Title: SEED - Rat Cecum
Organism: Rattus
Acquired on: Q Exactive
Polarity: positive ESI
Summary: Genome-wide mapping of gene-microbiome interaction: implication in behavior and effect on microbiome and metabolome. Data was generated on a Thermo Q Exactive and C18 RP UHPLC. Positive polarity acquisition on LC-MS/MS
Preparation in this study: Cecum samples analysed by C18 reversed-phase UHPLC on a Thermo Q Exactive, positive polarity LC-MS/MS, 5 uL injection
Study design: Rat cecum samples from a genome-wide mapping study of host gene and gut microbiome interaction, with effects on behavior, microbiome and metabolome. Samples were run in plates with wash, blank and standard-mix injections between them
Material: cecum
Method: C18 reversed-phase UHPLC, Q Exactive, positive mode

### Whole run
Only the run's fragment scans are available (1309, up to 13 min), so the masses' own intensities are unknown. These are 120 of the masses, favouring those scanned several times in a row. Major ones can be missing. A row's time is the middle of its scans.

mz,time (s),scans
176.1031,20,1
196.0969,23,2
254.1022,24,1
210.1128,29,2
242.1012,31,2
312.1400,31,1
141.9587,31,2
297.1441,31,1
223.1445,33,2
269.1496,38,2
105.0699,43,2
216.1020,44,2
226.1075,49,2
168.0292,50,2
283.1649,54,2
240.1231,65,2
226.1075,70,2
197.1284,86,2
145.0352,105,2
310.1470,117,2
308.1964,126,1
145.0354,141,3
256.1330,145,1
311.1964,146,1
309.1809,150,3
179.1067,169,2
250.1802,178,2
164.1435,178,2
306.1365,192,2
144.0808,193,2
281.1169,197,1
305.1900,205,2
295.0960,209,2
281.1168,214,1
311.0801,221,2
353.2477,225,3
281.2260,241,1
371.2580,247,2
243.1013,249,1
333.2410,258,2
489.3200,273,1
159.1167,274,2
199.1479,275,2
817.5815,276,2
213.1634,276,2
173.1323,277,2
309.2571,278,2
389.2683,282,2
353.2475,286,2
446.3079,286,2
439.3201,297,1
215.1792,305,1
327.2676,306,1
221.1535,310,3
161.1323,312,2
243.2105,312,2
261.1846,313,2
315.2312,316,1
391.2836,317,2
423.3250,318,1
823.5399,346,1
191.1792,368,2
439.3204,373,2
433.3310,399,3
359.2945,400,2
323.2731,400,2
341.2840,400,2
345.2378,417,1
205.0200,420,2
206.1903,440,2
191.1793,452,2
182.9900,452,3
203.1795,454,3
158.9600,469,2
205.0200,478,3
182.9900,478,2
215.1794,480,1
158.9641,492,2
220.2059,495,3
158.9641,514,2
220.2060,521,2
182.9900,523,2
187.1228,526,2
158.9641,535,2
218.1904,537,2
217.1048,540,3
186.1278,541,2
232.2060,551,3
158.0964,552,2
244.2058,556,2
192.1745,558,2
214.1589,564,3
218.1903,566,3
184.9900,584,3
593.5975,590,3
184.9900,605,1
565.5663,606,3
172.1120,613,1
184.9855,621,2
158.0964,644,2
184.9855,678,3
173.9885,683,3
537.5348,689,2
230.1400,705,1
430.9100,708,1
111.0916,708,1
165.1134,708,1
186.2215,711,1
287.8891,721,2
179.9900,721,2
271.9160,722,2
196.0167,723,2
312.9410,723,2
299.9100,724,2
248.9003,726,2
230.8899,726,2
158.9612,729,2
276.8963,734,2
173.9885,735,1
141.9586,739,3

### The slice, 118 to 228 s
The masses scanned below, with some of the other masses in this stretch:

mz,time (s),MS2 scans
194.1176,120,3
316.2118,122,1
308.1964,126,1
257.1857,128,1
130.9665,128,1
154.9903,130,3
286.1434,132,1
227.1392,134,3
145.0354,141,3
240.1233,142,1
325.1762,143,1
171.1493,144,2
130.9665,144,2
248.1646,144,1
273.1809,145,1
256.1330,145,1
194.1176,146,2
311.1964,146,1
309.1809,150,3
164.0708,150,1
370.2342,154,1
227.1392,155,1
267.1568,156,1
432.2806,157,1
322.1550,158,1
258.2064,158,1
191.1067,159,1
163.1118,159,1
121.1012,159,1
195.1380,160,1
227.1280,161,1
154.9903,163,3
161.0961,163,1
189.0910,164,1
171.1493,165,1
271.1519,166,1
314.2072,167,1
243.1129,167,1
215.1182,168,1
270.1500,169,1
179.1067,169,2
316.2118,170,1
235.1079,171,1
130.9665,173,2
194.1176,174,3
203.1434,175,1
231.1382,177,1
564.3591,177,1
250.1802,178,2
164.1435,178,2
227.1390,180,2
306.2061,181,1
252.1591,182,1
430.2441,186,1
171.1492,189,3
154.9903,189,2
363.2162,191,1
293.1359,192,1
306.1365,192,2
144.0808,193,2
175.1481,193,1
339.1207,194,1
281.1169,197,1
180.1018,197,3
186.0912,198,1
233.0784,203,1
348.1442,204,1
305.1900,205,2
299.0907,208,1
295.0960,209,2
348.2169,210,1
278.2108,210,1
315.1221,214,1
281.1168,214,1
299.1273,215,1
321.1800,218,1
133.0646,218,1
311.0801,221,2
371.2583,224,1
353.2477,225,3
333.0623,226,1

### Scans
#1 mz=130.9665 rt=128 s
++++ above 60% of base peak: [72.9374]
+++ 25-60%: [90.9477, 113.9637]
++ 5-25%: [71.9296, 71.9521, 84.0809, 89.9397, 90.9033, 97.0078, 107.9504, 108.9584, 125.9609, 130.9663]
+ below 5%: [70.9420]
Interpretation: Likely inorganic or metal-containing ion. Confidence 0.80.

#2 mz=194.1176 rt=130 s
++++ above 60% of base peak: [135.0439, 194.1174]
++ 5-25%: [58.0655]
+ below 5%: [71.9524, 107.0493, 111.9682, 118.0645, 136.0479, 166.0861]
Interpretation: [M]+ of C11H16NO2; best candidate, uncertain: (4-carboxyphenyl)methyl-trimethylazanium, C[N+](C)(C)Cc1ccc(C(=O)O)cc1. Confidence 0.58.
Peak assignments:
- m/z 194.1174 precursor
- m/z 135.0439 C8H7O2+ loss of C3H9N
- m/z 107.0493 C7H7O+ loss of C4H9NO
- m/z 58.0655 C3H8N+
Possible structures for C11H16NO2 [M]+ (probability):
- (4-carboxyphenyl)methyl-trimethylazanium, C[N+](C)(C)Cc1ccc(C(=O)O)cc1 (0.58)
- (3-carboxyphenyl)methyl-trimethylazanium, C[N+](C)(C)Cc1cccc(C(=O)O)c1 (0.06)
- not listed (0.36)

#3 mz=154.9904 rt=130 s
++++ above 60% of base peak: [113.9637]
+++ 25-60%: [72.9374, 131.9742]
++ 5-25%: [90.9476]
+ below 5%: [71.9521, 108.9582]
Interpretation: Likely inorganic or metal-containing ion. Confidence 0.80.

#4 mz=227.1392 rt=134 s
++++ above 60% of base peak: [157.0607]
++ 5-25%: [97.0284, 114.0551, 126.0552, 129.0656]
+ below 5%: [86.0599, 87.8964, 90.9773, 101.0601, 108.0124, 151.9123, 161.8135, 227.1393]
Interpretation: [M+H]+ of C11H18N2O3; best candidate, uncertain: pentobarbital, CCCC(C)C1(CC)C(=O)NC(=O)NC1=O. Confidence 0.62.
Peak assignments:
- m/z 227.1393 precursor
- m/z 157.0607 C6H9N2O3+ loss of C5H10
- m/z 129.0656 C5H9N2O2+ loss of C6H10O
- m/z 126.0552 C6H8NO2+
- m/z 114.0551 C5H8NO2+
- m/z 101.0601 C5H9O2+
- m/z 97.0284 C5H5O2+
- m/z 86.0599 C4H8NO+
Possible structures for C11H18N2O3 [M+H]+ (probability):
- pentobarbital, CCCC(C)C1(CC)C(=O)NC(=O)NC1=O (0.62)
- Amobarbital, CCC1(CCC(C)C)C(=O)N=C(O)NC1=O (0.14)
- 5-ethyl-5-pentan-3-yl-1,3-diazinane-2,4,6-trione, CCC(CC)C1(CC)C(=O)NC(=O)NC1=O (0.08)
- not listed (0.16)

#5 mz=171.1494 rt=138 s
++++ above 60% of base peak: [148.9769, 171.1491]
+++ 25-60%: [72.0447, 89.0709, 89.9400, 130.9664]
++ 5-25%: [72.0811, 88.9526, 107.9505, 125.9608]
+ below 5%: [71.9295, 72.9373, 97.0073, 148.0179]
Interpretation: Ion formula probably C9H19N2O+. Much of the strong signal is not assigned to this ion.

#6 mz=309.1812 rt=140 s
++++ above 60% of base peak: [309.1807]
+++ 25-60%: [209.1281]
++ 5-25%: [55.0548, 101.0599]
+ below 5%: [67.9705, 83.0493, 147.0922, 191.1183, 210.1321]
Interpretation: Ion formula probably C16H25N2O4+. Confidence 0.58.
Peak assignments:
- m/z 309.1807 precursor
- m/z 209.1281 C11H17N2O2+
- m/z 191.1183 C11H15N2O+
- m/z 147.0922 C9H11N2+
- m/z 101.0599 C5H9O2+
- m/z 83.0493 C5H7O+
- m/z 55.0548 C4H7+

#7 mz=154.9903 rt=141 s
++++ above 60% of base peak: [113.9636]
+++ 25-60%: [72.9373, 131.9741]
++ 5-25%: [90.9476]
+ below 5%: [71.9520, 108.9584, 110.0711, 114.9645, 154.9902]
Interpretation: Likely inorganic or metal-containing ion. Confidence 0.80.

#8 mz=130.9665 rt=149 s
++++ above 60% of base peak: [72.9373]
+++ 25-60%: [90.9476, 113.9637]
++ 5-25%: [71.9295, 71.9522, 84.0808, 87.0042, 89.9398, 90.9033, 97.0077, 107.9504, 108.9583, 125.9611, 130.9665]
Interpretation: Likely inorganic or metal-containing ion. Confidence 0.80.

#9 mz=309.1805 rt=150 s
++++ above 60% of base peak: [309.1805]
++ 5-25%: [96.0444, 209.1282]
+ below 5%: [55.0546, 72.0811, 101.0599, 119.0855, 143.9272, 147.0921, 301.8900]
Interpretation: Ion C16H25N2O4+, likely [M+H]+ of C16H24N2O4; structure open. Confidence 0.84.
Peak assignments:
- m/z 309.1805 precursor
- m/z 209.1282 C11H17N2O2+
- m/z 147.0921 C9H11N2+
- m/z 119.0855 C9H11+
- m/z 101.0599 C5H9O2+
- m/z 96.0444 C5H6NO+
- m/z 72.0811 C4H10N+
- m/z 55.0546 C4H7+

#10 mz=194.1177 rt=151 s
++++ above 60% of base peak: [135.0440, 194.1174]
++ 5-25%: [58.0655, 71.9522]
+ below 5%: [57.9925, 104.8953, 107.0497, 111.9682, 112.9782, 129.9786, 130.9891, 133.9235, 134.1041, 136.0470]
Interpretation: [M]+ of C11H16NO2; best candidate, uncertain: (4-carboxyphenyl)methyl-trimethylazanium, C[N+](C)(C)Cc1ccc(C(=O)O)cc1. Confidence 0.57.
Peak assignments:
- m/z 194.1174 precursor
- m/z 135.0440 C8H7O2+ loss of C3H9N
- m/z 58.0655 C3H8N+
Possible structures for C11H16NO2 [M]+ (probability):
- (4-carboxyphenyl)methyl-trimethylazanium, C[N+](C)(C)Cc1ccc(C(=O)O)cc1 (0.57)
- (3-carboxyphenyl)methyl-trimethylazanium, C[N+](C)(C)Cc1cccc(C(=O)O)c1 (0.06)
- not listed (0.37)

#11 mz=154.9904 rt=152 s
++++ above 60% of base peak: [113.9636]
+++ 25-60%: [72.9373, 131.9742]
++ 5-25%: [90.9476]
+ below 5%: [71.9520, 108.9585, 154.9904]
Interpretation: Likely inorganic or metal-containing ion. Confidence 0.80.

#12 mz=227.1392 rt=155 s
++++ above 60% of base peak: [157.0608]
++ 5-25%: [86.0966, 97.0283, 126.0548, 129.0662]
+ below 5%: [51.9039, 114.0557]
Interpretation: [M+H]+ of C11H18N2O3; best candidate, uncertain: pentobarbital, CCCC(C)C1(CC)C(=O)NC(=O)NC1=O. Confidence 0.62.
Peak assignments:
- m/z 157.0608 C6H9N2O3+ loss of C5H10
- m/z 129.0662 C5H9N2O2+ loss of C6H10O
- m/z 126.0548 C6H8NO2+
- m/z 114.0557 C5H8NO2+
- m/z 97.0283 C5H5O2+
- m/z 86.0966 C5H12N+
Possible structures for C11H18N2O3 [M+H]+ (probability):
- pentobarbital, CCCC(C)C1(CC)C(=O)NC(=O)NC1=O (0.62)
- Amobarbital, CCC1(CCC(C)C)C(=O)N=C(O)NC1=O (0.14)
- 5-ethyl-5-pentan-3-yl-1,3-diazinane-2,4,6-trione, CCC(CC)C1(CC)C(=O)NC(=O)NC1=O (0.08)
- not listed (0.16)

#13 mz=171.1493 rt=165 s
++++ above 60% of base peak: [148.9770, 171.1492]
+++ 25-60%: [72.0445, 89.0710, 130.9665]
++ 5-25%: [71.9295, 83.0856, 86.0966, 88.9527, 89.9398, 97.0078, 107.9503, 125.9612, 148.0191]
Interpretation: Ion formula probably C9H19N2O+.

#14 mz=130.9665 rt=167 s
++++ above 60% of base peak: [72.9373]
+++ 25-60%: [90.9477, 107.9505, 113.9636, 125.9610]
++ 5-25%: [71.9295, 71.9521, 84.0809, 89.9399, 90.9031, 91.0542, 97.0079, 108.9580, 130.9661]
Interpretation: Likely inorganic or metal-containing ion. Confidence 0.80.

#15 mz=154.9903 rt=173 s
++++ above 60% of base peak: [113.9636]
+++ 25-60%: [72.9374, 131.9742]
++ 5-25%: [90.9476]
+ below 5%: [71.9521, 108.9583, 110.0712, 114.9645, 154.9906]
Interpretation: Likely inorganic or metal-containing ion. Confidence 0.80.

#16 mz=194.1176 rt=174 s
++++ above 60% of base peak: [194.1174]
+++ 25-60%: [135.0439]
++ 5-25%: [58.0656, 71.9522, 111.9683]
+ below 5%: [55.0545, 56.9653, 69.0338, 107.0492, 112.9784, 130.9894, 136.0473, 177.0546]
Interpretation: Ion C11H16NO2+, likely [M]+ of C11H16NO2; structure open. Confidence 0.80.
Peak assignments:
- m/z 194.1174 precursor
- m/z 135.0439 C8H7O2+ loss of C3H9N
- m/z 107.0492 C7H7O+ loss of C4H9NO
- m/z 58.0656 C3H8N+
Possible structures for C11H16NO2 [M]+ (probability):
- (4-carboxyphenyl)methyl-trimethylazanium, C[N+](C)(C)Cc1ccc(C(=O)O)cc1 (0.48)
- (3-carboxyphenyl)methyl-trimethylazanium, C[N+](C)(C)Cc1cccc(C(=O)O)c1 (0.03)
- not listed (0.49)

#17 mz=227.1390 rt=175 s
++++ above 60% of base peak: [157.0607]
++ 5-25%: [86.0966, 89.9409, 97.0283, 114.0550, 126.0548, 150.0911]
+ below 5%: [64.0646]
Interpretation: Likely pentobarbital, CCCC(C)C1(CC)C(=O)NC(=O)NC1=O (C11H18N2O3, [M+H]+). Confidence 0.74.
Peak assignments:
- m/z 157.0607 C6H9N2O3+ loss of C5H10
- m/z 150.0911 C9H12NO+ loss of C2H7NO2
- m/z 126.0548 C6H8NO2+
- m/z 114.0550 C5H8NO2+
- m/z 97.0283 C5H5O2+
- m/z 86.0966 C5H12N+
Possible structures for C11H18N2O3 [M+H]+ (probability):
- pentobarbital, CCCC(C)C1(CC)C(=O)NC(=O)NC1=O (0.74)
- 5-ethyl-5-pentan-3-yl-1,3-diazinane-2,4,6-trione, CCC(CC)C1(CC)C(=O)NC(=O)NC1=O (0.05)
- not listed (0.21)

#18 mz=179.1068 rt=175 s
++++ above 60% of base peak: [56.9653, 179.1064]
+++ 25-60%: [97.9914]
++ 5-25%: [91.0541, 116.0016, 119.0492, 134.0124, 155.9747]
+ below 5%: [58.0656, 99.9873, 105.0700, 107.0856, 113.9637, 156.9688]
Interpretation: The ion is C11H15O2+. A better scan would help confirm this.

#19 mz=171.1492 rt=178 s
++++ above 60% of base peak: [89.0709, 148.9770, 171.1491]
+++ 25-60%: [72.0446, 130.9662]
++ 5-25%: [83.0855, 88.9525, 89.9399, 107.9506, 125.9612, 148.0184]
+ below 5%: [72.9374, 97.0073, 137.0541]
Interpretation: Ion formula probably C9H19N2O+.

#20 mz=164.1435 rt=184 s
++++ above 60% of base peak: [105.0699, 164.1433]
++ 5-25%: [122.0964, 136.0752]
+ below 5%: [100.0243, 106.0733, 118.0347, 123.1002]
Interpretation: Ion C11H18N+, likely [M+H]+ of C11H17N; structure open. Confidence 0.98.
Peak assignments:
- m/z 164.1433 precursor
- m/z 122.0964 C8H12N+ loss of C3H6
- m/z 105.0699 C8H9+ loss of C3H9N
Possible structures for C11H17N [M+H]+ (probability):
- N-(2-phenylethyl)propan-2-amine, CC(C)NCCc1ccccc1 (0.21)
- not listed (0.79)

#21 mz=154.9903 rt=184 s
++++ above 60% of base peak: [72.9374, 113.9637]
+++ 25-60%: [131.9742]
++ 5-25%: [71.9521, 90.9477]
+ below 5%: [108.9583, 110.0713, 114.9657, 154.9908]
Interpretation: Likely inorganic or metal-containing ion. Confidence 0.80.

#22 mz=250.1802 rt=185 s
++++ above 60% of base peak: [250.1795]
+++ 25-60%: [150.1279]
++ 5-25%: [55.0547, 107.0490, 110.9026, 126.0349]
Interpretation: Ion C15H24NO2+, likely [M+H]+ of C15H23NO2; structure open. Confidence 0.72.
Peak assignments:
- m/z 250.1795 precursor
- m/z 150.1279 C10H16N+
- m/z 107.0490 C7H7O+
- m/z 55.0547 C4H7+

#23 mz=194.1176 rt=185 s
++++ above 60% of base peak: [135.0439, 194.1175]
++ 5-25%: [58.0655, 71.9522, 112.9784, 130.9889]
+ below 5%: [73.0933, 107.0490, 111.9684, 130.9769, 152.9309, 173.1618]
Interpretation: Ion C11H16NO2+, likely [M]+ of C11H16NO2; structure open. Confidence 0.81.
Peak assignments:
- m/z 194.1175 precursor
- m/z 135.0439 C8H7O2+ loss of C3H9N
- m/z 58.0655 C3H8N+
Possible structures for C11H16NO2 [M]+ (probability):
- (4-carboxyphenyl)methyl-trimethylazanium, C[N+](C)(C)Cc1ccc(C(=O)O)cc1 (0.48)
- (3-carboxyphenyl)methyl-trimethylazanium, C[N+](C)(C)Cc1cccc(C(=O)O)c1 (0.03)
- not listed (0.49)

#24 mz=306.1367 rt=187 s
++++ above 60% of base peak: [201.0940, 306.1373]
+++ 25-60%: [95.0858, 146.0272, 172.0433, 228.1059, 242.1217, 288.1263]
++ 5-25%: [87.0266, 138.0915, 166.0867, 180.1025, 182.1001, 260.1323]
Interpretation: Ion C13H24NO5S+, likely [M+H]+ of C13H23NO5S; structure open. Confidence 0.99.
Peak assignments:
- m/z 306.1373 precursor
- m/z 288.1263 C13H22NO4S+ loss of H2O
- m/z 260.1323 C12H22NO3S+ loss of CH2O2
- m/z 242.1217 C12H20NO2S+ loss of CH2O2 + H2O
- m/z 228.1059 C11H18NO2S+ loss of C2H6O3
- m/z 201.0940 C10H17O2S+
- m/z 182.1001 C10H16NS+
- m/z 180.1025 C10H14NO2+
- m/z 172.0433 C7H10NO2S+
- m/z 166.0867 C9H12NO2+
- m/z 146.0272 C5H8NO2S+
- m/z 138.0915 C8H12NO+
- m/z 95.0858 C7H11+
- m/z 87.0266 C4H7S+

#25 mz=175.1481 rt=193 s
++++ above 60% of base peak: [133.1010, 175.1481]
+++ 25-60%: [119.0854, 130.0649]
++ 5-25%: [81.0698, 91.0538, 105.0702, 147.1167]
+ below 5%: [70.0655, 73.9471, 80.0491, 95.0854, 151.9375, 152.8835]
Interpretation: The ion is C13H19+. Confidence 0.98.
Peak assignments:
- m/z 175.1481 precursor
- m/z 147.1167 C11H15+ loss of C2H4
- m/z 133.1010 C10H13+ loss of C3H6
- m/z 119.0854 C9H11+ loss of C4H8
- m/z 105.0702 C8H9+ loss of C5H10
- m/z 95.0854 C7H11+ loss of C6H8
- m/z 91.0538 C7H7+ loss of C6H12
- m/z 81.0698 C6H9+ loss of C7H10

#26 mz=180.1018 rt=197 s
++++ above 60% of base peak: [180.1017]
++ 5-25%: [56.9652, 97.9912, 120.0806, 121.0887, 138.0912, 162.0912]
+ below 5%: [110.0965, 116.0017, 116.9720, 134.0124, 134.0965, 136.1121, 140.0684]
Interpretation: The ion is C10H14NO2+. Confidence 0.99.
Peak assignments:
- m/z 180.1017 precursor
- m/z 162.0912 C10H12NO+ loss of H2O
- m/z 138.0912 C8H12NO+ loss of C2H2O
- m/z 136.1121 C9H14N+ loss of CO2
- m/z 134.0965 C9H12N+ loss of CH2O2
- m/z 121.0887 C8H11N+•
- m/z 120.0806 C8H10N+ loss of C2H4O2
- m/z 110.0965 C7H12N+ loss of C3H2O2

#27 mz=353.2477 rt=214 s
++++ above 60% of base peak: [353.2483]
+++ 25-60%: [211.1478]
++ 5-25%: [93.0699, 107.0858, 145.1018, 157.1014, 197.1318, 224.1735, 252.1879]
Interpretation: The ion is C24H33O2+. Confidence 0.99.
Peak assignments:
- m/z 353.2483 precursor
- m/z 252.1879 C19H24+•
- m/z 211.1478 C16H19+
- m/z 197.1318 C15H17+
- m/z 157.1014 C12H13+
- m/z 145.1018 C11H13+
- m/z 107.0858 C8H11+
- m/z 93.0699 C7H9+

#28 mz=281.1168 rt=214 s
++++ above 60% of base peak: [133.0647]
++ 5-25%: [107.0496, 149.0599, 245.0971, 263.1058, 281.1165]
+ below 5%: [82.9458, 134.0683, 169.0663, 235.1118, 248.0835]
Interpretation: The ion is C18H17O3+. Confidence 0.98.
Peak assignments:
- m/z 281.1165 precursor
- m/z 263.1058 C18H15O2+ loss of H2O
- m/z 245.0971 C18H13O+ loss of 2 H2O
- m/z 149.0599 C9H9O2+
- m/z 133.0647 C9H9O+
- m/z 107.0496 C7H7O+

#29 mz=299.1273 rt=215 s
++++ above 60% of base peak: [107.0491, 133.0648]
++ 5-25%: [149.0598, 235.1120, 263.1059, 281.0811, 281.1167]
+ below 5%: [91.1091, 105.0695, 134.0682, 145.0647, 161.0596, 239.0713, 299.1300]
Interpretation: Putatively Enterolactone (C18H18O4, [M+H]+): O=C1OCC(Cc2cccc(O)c2)C1Cc1cccc(O)c1 Isomers are not excluded.
Peak assignments:
- m/z 299.1300 precursor
- m/z 281.1167 C18H17O3+ loss of H2O
- m/z 263.1059 C18H15O2+ loss of 2 H2O
- m/z 235.1120 C17H15O+ loss of CH2O2 + H2O
- m/z 161.0596 C10H9O2+
- m/z 149.0598 C9H9O2+
- m/z 145.0647 C10H9O+
- m/z 133.0648 C9H9O+
- m/z 107.0491 C7H7O+
- m/z 105.0695 C8H9+

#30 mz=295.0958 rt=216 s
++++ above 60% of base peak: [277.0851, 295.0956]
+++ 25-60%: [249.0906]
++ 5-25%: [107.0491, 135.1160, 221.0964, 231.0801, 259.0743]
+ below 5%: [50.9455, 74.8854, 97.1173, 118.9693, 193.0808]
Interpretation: The ion is C18H15O4+. Confidence 0.99.
Peak assignments:
- m/z 295.0956 precursor
- m/z 277.0851 C18H13O3+ loss of H2O
- m/z 259.0743 C18H11O2+ loss of 2 H2O
- m/z 249.0906 C17H13O2+ loss of CH2O2
- m/z 231.0801 C17H11O+ loss of CH2O2 + H2O
- m/z 221.0964 C16H13O+ loss of C2H2O3
- m/z 107.0491 C7H7O+

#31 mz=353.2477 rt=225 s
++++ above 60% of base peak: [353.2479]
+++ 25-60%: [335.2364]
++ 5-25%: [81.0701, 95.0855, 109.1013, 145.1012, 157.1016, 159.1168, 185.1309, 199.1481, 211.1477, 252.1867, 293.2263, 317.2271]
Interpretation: The ion is C24H33O2+. Confidence 0.99. Likely class: Steroids and steroid derivatives.
Peak assignments:
- m/z 353.2479 precursor
- m/z 335.2364 C24H31O+ loss of H2O
- m/z 317.2271 C24H29+ loss of 2 H2O
- m/z 293.2263 C22H29+ loss of C2H4O2
- m/z 252.1867 C19H24+•
- m/z 211.1477 C16H19+
- m/z 199.1481 C15H19+
- m/z 159.1168 C12H15+
- m/z 157.1016 C12H13+
- m/z 145.1012 C11H13+
- m/z 109.1013 C8H13+
- m/z 95.0855 C7H11+
- m/z 81.0701 C6H9+

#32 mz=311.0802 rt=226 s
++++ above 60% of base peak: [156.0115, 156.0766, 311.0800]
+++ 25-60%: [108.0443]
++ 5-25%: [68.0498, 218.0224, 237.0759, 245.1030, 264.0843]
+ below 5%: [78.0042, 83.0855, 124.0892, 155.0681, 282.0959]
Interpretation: [M+H]+, C12H14N4O4S, COc1cc(NS(=O)(=O)c2ccc(N)cc2)nc(OC)n1, Sulfadimethoxine [level 2].
Peak assignments:
- m/z 311.0800 precursor
- m/z 245.1030 C12H13N4O2+ loss of H2O2S
- m/z 218.0224 C6H8N3O4S+ loss of C6H7N
- m/z 156.0766 C6H10N3O2+
- m/z 156.0115 C6H6NO2S+
- m/z 108.0443 C6H6NO+

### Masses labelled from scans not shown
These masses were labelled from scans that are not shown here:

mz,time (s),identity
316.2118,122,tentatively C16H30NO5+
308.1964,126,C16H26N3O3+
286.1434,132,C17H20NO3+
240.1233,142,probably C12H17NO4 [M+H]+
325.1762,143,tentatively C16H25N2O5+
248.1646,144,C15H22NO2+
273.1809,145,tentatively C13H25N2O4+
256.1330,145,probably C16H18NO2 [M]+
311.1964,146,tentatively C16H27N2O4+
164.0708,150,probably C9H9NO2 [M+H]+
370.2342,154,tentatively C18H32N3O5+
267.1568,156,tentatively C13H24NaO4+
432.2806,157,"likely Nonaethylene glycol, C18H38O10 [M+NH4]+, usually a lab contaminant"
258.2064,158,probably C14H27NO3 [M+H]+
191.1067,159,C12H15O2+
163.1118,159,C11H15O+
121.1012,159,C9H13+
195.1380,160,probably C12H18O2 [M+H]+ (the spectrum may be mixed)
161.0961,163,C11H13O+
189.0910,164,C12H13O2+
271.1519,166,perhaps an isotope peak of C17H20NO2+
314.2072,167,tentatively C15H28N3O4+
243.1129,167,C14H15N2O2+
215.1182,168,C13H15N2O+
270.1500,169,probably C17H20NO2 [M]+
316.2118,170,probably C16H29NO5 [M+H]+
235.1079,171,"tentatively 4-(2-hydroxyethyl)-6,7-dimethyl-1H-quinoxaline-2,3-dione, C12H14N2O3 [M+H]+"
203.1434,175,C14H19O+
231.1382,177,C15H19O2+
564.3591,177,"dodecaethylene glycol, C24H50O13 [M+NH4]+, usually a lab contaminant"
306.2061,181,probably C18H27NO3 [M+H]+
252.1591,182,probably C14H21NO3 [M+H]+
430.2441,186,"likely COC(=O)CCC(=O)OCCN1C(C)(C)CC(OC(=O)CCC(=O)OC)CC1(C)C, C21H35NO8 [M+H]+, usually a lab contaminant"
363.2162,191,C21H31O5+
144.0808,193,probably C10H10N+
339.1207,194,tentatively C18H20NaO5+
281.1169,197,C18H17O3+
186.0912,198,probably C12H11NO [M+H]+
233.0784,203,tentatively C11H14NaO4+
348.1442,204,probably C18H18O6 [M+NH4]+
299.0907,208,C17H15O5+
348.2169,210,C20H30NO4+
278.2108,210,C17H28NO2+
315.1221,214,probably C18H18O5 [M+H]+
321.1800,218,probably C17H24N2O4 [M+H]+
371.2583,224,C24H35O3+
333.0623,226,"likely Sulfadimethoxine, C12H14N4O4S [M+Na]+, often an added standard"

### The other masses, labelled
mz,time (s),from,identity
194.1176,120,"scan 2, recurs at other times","tentatively (4-carboxyphenyl)methyl-trimethylazanium, C11H16NO2 [M]+, usually a lab contaminant (perhaps background, or a peak's tail)"
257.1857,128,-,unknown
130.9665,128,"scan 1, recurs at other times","probably an inorganic or metal-containing ion (perhaps background, or a peak's tail)"
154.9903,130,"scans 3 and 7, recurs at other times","probably an inorganic or metal-containing ion (perhaps background, or a peak's tail)"
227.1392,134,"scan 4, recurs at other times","tentatively pentobarbital, C11H18N2O3 [M+H]+ (perhaps background, or a peak's tail)"
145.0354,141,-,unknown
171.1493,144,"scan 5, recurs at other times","tentatively C9H19N2O+ (the spectrum may be mixed) (perhaps background, or a peak's tail)"
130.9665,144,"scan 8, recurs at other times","probably an inorganic or metal-containing ion (perhaps background, or a peak's tail)"
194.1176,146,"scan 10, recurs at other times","tentatively (4-carboxyphenyl)methyl-trimethylazanium, C11H16NO2 [M]+, usually a lab contaminant (perhaps background, or a peak's tail)"
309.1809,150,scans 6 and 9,probably C16H24N2O4 [M+H]+
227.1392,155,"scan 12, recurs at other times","tentatively pentobarbital, C11H18N2O3 [M+H]+ (perhaps background, or a peak's tail)"
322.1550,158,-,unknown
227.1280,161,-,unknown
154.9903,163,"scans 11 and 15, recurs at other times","probably an inorganic or metal-containing ion (perhaps background, or a peak's tail)"
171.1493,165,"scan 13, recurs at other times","tentatively C9H19N2O+ (perhaps background, or a peak's tail)"
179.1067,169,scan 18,probably C11H15O2+
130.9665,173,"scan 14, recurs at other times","probably an inorganic or metal-containing ion (perhaps background, or a peak's tail)"
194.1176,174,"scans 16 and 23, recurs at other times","probably C11H16NO2 [M]+ (perhaps background, or a peak's tail)"
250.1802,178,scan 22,probably C15H23NO2 [M+H]+
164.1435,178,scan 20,probably C11H17N [M+H]+
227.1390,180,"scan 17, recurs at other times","likely pentobarbital, C11H18N2O3 [M+H]+ (perhaps background, or a peak's tail)"
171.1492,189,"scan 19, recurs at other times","tentatively C9H19N2O+ (perhaps background, or a peak's tail)"
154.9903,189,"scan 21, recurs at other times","probably an inorganic or metal-containing ion (perhaps background, or a peak's tail)"
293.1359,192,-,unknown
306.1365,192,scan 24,probably C13H23NO5S [M+H]+
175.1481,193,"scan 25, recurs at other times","C13H19+ (perhaps background, or a peak's tail)"
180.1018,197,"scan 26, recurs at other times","C10H14NO2+ (perhaps background, or a peak's tail)"
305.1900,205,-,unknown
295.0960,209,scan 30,C18H15O4+
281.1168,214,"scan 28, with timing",probably [M+H-H2O]+ of the molecule that gives 299.1273 (putatively Enterolactone)
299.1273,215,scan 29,"putatively Enterolactone, C18H18O4 [M+H]+"
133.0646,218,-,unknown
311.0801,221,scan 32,"putatively Sulfadimethoxine, C12H14N4O4S [M+H]+, often an added standard"
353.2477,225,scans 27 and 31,C24H33O2+

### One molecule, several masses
- At 215 s, 2 masses probably come from one molecule, putatively Enterolactone (C18H18O4): 299.1273 [M+H]+ and 281.1168 [M+H-H2O]+.